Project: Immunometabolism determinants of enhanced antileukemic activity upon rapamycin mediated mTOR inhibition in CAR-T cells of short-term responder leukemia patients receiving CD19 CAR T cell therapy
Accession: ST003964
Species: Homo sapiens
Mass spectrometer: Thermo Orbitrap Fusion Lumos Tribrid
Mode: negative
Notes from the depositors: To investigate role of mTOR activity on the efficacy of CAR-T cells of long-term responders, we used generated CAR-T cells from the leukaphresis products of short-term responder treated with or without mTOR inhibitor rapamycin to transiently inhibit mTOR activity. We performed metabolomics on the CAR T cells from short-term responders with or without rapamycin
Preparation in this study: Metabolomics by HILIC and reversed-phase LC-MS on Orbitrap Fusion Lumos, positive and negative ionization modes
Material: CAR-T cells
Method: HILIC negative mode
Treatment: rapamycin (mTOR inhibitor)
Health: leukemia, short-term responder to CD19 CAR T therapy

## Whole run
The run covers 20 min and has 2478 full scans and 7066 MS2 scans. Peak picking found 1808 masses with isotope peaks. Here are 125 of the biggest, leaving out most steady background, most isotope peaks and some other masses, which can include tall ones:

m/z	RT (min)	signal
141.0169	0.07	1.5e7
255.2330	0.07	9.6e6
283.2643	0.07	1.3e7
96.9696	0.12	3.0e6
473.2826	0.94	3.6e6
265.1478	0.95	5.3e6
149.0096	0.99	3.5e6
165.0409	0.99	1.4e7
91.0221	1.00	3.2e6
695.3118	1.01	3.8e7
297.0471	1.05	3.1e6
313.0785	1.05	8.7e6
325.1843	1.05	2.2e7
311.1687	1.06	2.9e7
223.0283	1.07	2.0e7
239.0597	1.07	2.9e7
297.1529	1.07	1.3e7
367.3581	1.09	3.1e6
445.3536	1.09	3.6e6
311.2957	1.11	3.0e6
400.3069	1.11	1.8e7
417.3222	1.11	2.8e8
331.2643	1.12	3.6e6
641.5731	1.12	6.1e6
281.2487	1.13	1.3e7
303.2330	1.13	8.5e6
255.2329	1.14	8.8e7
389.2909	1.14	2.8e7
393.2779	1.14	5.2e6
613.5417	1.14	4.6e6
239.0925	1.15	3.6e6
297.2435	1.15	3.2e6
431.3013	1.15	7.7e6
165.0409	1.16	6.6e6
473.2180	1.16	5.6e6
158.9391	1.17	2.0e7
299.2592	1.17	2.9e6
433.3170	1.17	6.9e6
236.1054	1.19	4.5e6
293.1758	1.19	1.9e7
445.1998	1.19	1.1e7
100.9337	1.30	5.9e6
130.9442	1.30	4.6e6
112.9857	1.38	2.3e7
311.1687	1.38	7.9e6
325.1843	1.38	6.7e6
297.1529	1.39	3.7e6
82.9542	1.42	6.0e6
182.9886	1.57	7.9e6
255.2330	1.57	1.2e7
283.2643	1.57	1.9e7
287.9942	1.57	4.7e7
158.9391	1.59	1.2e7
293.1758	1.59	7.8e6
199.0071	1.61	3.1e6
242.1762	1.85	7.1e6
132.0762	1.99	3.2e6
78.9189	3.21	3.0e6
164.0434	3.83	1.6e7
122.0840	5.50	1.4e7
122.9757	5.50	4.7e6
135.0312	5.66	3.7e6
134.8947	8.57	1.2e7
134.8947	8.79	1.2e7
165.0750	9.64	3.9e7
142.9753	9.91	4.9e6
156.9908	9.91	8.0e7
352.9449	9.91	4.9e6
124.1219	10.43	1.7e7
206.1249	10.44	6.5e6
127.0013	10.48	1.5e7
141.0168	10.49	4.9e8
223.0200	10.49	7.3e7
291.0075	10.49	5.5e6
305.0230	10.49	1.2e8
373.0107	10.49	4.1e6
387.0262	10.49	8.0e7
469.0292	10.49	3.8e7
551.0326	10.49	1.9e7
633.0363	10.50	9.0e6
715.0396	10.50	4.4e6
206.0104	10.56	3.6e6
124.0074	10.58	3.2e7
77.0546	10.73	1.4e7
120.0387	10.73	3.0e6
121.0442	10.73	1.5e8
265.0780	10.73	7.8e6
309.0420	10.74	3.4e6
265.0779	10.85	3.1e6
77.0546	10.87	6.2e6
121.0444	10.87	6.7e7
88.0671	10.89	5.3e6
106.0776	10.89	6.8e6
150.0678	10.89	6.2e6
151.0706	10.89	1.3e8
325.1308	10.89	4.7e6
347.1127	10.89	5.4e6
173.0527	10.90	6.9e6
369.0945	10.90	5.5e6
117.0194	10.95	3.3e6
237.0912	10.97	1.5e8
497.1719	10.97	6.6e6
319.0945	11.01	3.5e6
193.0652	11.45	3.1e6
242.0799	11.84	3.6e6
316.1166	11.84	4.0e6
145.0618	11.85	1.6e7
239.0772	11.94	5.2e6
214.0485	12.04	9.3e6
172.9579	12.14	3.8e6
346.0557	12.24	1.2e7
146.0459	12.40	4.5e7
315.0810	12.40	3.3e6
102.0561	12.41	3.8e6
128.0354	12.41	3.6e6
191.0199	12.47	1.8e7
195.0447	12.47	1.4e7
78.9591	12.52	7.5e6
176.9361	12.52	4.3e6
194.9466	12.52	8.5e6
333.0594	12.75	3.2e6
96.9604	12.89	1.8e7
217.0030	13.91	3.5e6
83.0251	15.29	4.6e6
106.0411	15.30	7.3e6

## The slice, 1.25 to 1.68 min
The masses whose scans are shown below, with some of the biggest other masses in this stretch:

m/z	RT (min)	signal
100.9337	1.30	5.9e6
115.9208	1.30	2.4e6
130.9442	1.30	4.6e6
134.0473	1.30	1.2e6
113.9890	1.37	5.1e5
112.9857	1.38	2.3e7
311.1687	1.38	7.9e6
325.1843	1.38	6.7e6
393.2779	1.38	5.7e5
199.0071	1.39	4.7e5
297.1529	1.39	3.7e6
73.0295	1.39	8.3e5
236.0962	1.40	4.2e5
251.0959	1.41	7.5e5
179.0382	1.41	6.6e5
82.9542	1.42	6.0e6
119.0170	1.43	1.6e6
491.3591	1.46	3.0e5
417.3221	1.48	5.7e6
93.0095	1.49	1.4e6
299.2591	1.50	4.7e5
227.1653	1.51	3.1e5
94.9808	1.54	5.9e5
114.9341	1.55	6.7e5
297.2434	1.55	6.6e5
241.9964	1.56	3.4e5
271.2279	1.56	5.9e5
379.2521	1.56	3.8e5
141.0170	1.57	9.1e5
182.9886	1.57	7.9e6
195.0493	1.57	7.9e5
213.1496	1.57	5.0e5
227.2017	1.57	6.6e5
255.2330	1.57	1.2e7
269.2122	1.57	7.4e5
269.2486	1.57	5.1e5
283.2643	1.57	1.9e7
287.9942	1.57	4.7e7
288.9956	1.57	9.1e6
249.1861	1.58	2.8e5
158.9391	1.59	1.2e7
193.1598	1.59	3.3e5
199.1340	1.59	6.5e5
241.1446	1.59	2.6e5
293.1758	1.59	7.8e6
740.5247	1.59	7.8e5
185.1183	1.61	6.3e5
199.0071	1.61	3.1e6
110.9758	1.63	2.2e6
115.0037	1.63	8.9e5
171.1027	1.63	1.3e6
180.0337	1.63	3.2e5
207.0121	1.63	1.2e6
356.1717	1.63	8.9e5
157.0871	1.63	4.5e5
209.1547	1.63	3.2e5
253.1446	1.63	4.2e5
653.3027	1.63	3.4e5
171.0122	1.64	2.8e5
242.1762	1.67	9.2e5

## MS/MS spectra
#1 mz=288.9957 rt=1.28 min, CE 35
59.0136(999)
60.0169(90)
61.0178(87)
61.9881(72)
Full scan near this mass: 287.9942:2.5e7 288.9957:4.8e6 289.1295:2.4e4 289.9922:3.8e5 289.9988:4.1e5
Fragments with one fitting formula: 59.0136 C2H3O2-. Candidate ion formulas, none certain: C9H9N2O5S2- 0.66. Top candidate: [M-H]- of C9H10N2O5S2.

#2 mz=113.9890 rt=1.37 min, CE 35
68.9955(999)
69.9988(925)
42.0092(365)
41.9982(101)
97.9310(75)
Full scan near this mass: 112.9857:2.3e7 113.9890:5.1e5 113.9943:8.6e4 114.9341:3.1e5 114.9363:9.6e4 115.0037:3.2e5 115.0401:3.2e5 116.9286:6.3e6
Composition C2F3O2-; not identified further. The selected precursor is its M+1 isotope peak.

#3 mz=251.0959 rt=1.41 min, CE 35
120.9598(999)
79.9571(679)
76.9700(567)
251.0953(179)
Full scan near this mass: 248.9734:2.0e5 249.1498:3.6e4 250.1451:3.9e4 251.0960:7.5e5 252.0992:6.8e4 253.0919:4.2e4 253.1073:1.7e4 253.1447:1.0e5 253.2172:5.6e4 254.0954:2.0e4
Likely formula C10H20O5S ([M-H]-, ion C10H19O5S-). Estimated probability 0.99. Likely class: Organic sulfonic acids and derivatives.
Possible structures for C10H20O5S [M-H]- (probability):
- 2-octoxy-2-oxoethanesulfonic acid, CCCCCCCCOC(=O)CS(=O)(=O)O (0.47)
- 2-(6-methylheptoxy)-2-oxoethanesulfonic acid, CC(C)CCCCCOC(=O)CS(=O)(=O)O (0.06)
- CCCCC(CC)COC(=O)CS(=O)(=O)O (in silico) (0.05)
- none of these (0.42)
Annotated peaks:
- 76.9700: CHO2S-
- 120.9598: C2HO4S-
- 251.0953: C10H19O5S- precursor

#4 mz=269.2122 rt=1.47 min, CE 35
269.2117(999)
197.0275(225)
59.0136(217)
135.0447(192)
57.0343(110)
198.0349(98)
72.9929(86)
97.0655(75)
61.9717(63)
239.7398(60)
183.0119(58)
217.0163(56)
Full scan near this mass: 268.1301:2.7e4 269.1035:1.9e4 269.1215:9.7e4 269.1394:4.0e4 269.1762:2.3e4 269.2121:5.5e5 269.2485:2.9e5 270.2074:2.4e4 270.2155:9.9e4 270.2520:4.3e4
Tentative composition C16H29O3-.

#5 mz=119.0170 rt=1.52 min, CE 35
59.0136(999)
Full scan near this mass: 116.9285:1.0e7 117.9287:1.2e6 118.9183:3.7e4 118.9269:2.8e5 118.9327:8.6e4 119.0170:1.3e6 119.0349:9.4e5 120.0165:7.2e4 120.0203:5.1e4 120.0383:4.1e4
Tentative composition C4H7O2S-. Another ion of the same compound would help confirm this. Estimated probability 0.85. The spectrum may be mixed.
Annotated peaks:
- 59.0136: C2H3O2- (loss of C2H4S)

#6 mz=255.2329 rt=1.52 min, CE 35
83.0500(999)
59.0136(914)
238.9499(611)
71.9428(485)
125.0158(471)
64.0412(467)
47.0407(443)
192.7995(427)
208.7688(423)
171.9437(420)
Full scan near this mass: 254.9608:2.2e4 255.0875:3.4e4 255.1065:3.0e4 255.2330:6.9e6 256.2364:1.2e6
A weak lead: FA 16:0, C16H32O2, [M-H]-. Some main peaks are unassigned, so the spectrum may be mixed.

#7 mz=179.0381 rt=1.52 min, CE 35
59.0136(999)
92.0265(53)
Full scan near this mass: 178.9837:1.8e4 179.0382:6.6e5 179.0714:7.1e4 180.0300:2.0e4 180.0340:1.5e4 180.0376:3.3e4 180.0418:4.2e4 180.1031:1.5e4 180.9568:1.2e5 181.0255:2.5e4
Likely formula C6H12O4S ([M-H]-, ion C6H11O4S-). This scan alone may not settle the call. Estimated probability 0.83.
Annotated peaks:
- 59.0136: C2H3O2-

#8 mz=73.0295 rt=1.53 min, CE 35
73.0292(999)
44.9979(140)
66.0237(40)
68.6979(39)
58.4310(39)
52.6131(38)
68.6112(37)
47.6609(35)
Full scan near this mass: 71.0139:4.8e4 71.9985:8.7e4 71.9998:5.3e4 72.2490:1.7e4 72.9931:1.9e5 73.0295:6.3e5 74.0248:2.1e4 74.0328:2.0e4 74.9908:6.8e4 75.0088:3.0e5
Composition C3H5O2-; not identified further. This scan alone may not settle the call.

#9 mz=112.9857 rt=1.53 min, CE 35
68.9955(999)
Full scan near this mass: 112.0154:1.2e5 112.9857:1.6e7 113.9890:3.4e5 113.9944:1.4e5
[M-H]- of C2HF3O2, probably Trifluoroacetic acid, O=C(O)C(F)(F)F. Estimated probability 0.82. Likely class: Carboxylic acids and derivatives.
Possible structures for C2HF3O2 [M-H]- (probability):
- Trifluoroacetic acid, O=C(O)C(F)(F)F (0.82)
- none of these (0.18)
Annotated peaks:
- 68.9955: CF3- (loss of CO2)

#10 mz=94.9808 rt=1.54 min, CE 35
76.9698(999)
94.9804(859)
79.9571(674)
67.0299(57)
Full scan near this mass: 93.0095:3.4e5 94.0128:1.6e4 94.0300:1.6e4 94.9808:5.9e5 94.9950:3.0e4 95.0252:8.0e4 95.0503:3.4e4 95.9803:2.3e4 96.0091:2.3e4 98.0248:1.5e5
Likely inorganic or metal-containing ion. Estimated probability 0.80.

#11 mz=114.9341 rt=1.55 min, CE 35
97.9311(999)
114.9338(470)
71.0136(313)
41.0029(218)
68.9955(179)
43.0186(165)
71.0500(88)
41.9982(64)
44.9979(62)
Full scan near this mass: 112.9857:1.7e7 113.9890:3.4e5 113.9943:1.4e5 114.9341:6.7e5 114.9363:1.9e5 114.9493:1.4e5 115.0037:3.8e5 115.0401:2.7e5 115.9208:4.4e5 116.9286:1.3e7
Not annotated. The spectrum may be mixed.

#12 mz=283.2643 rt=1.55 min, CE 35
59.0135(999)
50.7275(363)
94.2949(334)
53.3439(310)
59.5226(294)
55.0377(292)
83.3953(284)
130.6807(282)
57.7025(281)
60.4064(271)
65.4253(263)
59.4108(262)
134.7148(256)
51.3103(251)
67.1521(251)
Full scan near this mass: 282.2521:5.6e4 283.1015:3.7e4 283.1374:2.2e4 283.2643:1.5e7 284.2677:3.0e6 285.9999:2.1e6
Composition C18H35O2-; not identified further. This scan alone may not settle the call. Some main peaks are unassigned, so the spectrum may be mixed.

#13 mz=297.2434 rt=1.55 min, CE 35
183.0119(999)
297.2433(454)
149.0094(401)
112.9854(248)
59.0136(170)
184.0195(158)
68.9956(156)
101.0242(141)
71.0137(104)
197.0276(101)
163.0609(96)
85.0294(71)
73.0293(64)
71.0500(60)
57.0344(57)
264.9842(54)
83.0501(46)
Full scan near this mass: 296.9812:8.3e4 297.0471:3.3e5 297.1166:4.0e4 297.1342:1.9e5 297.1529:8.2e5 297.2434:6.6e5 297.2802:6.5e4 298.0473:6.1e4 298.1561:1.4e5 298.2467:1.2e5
Likely formula C18H34O3 ([M-H]-, ion C18H33O3-). Some main peaks are unassigned, so the spectrum may be mixed. The spectrum may be mixed.

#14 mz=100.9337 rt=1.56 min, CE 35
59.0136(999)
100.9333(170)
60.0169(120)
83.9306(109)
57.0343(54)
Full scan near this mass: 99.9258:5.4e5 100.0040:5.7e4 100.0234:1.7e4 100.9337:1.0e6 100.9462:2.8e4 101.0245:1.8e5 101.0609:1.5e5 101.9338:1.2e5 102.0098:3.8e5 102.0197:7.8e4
No annotation.

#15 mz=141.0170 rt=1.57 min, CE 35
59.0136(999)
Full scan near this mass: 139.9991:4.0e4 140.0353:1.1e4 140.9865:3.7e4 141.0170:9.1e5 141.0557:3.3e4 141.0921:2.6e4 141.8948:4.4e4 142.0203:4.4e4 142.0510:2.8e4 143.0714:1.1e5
Likely salt cluster ion: C4H6O4Na-. Estimated probability 0.97.

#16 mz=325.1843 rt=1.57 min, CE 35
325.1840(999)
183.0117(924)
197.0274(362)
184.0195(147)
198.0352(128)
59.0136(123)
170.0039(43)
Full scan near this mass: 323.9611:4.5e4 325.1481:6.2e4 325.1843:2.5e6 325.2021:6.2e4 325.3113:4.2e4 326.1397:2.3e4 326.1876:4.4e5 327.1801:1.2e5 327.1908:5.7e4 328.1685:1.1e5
Tentatively 4-dodecan-6-ylbenzenesulfonic acid, CCCCCCC(CCCCC)c1ccc(S(=O)(=O)O)cc1 or a related isomer (C18H30O3S, [M-H]-). Estimated probability 0.52. Likely class: Benzene and substituted derivatives.
Annotated peaks:
- 59.0136: C2H3O2-
- 183.0117: C8H7O3S-
- 184.0195: C8H8O3S-•
- 197.0274: C9H9O3S-
- 198.0352: C9H10O3S-•
- 325.1840: C18H29O3S- precursor

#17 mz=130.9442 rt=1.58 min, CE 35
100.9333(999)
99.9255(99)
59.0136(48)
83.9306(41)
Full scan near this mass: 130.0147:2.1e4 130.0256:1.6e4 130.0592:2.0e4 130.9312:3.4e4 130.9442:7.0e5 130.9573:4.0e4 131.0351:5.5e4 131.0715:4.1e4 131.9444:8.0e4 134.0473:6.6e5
Likely inorganic or metal-containing ion. Estimated probability 0.80.

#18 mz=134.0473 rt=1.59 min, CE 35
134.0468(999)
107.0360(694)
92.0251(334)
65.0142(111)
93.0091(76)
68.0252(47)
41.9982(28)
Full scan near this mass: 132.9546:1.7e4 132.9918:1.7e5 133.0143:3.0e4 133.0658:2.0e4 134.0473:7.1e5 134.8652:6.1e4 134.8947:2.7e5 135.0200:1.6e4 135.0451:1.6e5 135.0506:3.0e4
[M-H]- of C5H5N5, probably Adenine, Nc1nc[nH]c2ncnc1-2. Estimated probability 0.88.
Possible structures for C5H5N5 [M-H]- (probability):
- Adenine, Nc1nc[nH]c2ncnc1-2 (0.88)
- none of these (0.12)
Annotated peaks:
- 65.0142: C3HN2- (loss of C2H3N3)
- 92.0251: C4H2N3- (loss of CH2N2)
- 107.0360: C4H3N4- (loss of HCN)
- 134.0468: C5H4N5- precursor

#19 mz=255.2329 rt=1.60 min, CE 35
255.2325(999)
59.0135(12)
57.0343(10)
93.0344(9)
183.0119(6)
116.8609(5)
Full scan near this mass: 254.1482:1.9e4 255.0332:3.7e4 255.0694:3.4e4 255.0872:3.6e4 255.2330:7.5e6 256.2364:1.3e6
A weak lead: FA 16:0, C16H32O2, [M-H]-. Estimated probability 0.52.
Annotated peaks:
- 57.0343: C3H5O-
- 59.0135: C2H3O2-
- 255.2325: C16H31O2- precursor

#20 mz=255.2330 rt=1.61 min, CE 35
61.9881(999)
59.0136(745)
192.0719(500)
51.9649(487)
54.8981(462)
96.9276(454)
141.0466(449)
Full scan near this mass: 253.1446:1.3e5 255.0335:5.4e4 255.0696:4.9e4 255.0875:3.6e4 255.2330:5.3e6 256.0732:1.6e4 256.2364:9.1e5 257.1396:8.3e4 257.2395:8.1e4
Tentative composition C16H31O2-. Some main peaks are unassigned, so the spectrum may be mixed.

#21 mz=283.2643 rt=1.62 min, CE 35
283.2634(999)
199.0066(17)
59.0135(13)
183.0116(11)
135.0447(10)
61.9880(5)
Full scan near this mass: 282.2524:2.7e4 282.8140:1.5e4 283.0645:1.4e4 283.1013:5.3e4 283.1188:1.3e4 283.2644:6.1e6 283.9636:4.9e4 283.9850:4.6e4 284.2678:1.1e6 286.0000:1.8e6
Composition C18H35O2-; not identified further.

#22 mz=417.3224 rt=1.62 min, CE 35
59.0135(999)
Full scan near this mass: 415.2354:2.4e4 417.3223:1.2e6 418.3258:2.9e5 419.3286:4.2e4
Tentative composition C23H45O6-. Estimated probability 0.90.
Annotated peaks:
- 59.0135: C2H3O2-

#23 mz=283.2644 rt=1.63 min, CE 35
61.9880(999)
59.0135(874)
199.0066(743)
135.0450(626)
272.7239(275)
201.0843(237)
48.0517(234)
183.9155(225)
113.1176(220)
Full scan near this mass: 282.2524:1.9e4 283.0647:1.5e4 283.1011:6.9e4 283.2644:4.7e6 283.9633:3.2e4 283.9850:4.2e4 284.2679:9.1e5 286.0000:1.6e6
Composition C18H35O2-; not identified further. Some main peaks are unassigned, so the spectrum may be mixed.

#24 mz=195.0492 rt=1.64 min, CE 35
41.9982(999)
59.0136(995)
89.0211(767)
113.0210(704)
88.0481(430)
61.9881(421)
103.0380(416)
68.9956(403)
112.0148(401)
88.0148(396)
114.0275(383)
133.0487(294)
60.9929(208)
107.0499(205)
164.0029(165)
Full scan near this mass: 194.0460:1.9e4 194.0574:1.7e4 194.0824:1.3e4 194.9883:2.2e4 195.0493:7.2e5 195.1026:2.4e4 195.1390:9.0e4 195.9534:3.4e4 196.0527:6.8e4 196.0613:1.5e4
Fragments with one fitting formula: 107.0499 C7H7O-, 59.0136 C2H3O2-.

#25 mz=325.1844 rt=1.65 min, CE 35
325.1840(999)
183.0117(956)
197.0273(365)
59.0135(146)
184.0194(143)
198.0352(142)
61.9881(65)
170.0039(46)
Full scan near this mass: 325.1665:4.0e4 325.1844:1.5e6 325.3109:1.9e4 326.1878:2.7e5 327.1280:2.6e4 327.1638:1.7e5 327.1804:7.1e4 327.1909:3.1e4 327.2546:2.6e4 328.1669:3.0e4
Tentatively 4-dodecan-6-ylbenzenesulfonic acid, CCCCCCC(CCCCC)c1ccc(S(=O)(=O)O)cc1 or a related isomer (C18H30O3S, [M-H]-). Estimated probability 0.52. Likely class: Benzene and substituted derivatives.
Annotated peaks:
- 59.0135: C2H3O2-
- 183.0117: C8H7O3S-
- 184.0194: C8H8O3S-•
- 197.0273: C9H9O3S-
- 198.0352: C9H10O3S-•
- 325.1840: C18H29O3S- precursor

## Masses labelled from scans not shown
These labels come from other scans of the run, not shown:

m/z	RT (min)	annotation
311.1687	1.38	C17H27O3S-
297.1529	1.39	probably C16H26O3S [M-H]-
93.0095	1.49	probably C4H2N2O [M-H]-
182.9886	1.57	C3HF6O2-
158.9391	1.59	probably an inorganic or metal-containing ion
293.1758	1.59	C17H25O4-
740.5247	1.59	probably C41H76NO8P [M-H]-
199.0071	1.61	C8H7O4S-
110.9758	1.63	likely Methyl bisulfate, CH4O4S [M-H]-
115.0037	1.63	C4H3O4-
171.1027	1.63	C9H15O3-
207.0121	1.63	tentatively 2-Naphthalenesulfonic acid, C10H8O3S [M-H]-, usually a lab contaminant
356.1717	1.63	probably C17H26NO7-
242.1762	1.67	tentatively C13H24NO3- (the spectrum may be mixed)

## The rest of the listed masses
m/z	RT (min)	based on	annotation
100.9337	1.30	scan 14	not assigned
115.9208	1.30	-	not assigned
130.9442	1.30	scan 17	probably an inorganic or metal-containing ion
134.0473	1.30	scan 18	likely Adenine, C5H5N5 [M-H]-
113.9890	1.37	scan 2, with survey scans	probably an isotope peak of 112.9857
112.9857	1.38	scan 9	likely Trifluoroacetic acid, C2HF3O2 [M-H]-, usually a lab contaminant
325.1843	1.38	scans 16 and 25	tentatively 4-dodecan-6-ylbenzenesulfonic acid or an isomer, C18H30O3S [M-H]-, usually a lab contaminant
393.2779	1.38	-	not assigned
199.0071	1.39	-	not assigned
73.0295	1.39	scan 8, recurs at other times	probably C3H5O2- (perhaps background, or a peak's tail)
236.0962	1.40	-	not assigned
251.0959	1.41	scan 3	probably C10H20O5S [M-H]-
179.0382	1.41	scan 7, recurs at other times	probably C6H12O4S [M-H]- (perhaps background, or a peak's tail)
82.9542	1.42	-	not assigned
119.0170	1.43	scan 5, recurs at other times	tentatively C4H7O2S- (the spectrum may be mixed) (perhaps background, or a peak's tail)
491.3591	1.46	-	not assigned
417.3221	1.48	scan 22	tentatively C23H45O6-
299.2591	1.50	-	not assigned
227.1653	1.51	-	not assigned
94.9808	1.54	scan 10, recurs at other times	probably an inorganic or metal-containing ion (perhaps background, or a peak's tail)
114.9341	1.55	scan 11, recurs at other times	not assigned (perhaps background, or a peak's tail)
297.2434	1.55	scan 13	probably C18H34O3 [M-H]- (the spectrum may be mixed)
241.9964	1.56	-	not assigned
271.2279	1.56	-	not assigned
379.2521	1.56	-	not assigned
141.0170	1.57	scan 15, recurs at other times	probably a salt cluster ion (perhaps background, or a peak's tail)
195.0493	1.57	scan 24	not assigned
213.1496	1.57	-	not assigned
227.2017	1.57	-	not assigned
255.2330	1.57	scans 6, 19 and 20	tentatively FA 16:0, C16H32O2 [M-H]- (the spectrum may be mixed)
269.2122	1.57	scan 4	tentatively C16H29O3-
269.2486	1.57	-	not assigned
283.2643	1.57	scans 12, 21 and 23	probably C18H35O2- (the spectrum may be mixed)
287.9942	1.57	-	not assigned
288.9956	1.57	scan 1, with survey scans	probably an isotope peak of 287.9942
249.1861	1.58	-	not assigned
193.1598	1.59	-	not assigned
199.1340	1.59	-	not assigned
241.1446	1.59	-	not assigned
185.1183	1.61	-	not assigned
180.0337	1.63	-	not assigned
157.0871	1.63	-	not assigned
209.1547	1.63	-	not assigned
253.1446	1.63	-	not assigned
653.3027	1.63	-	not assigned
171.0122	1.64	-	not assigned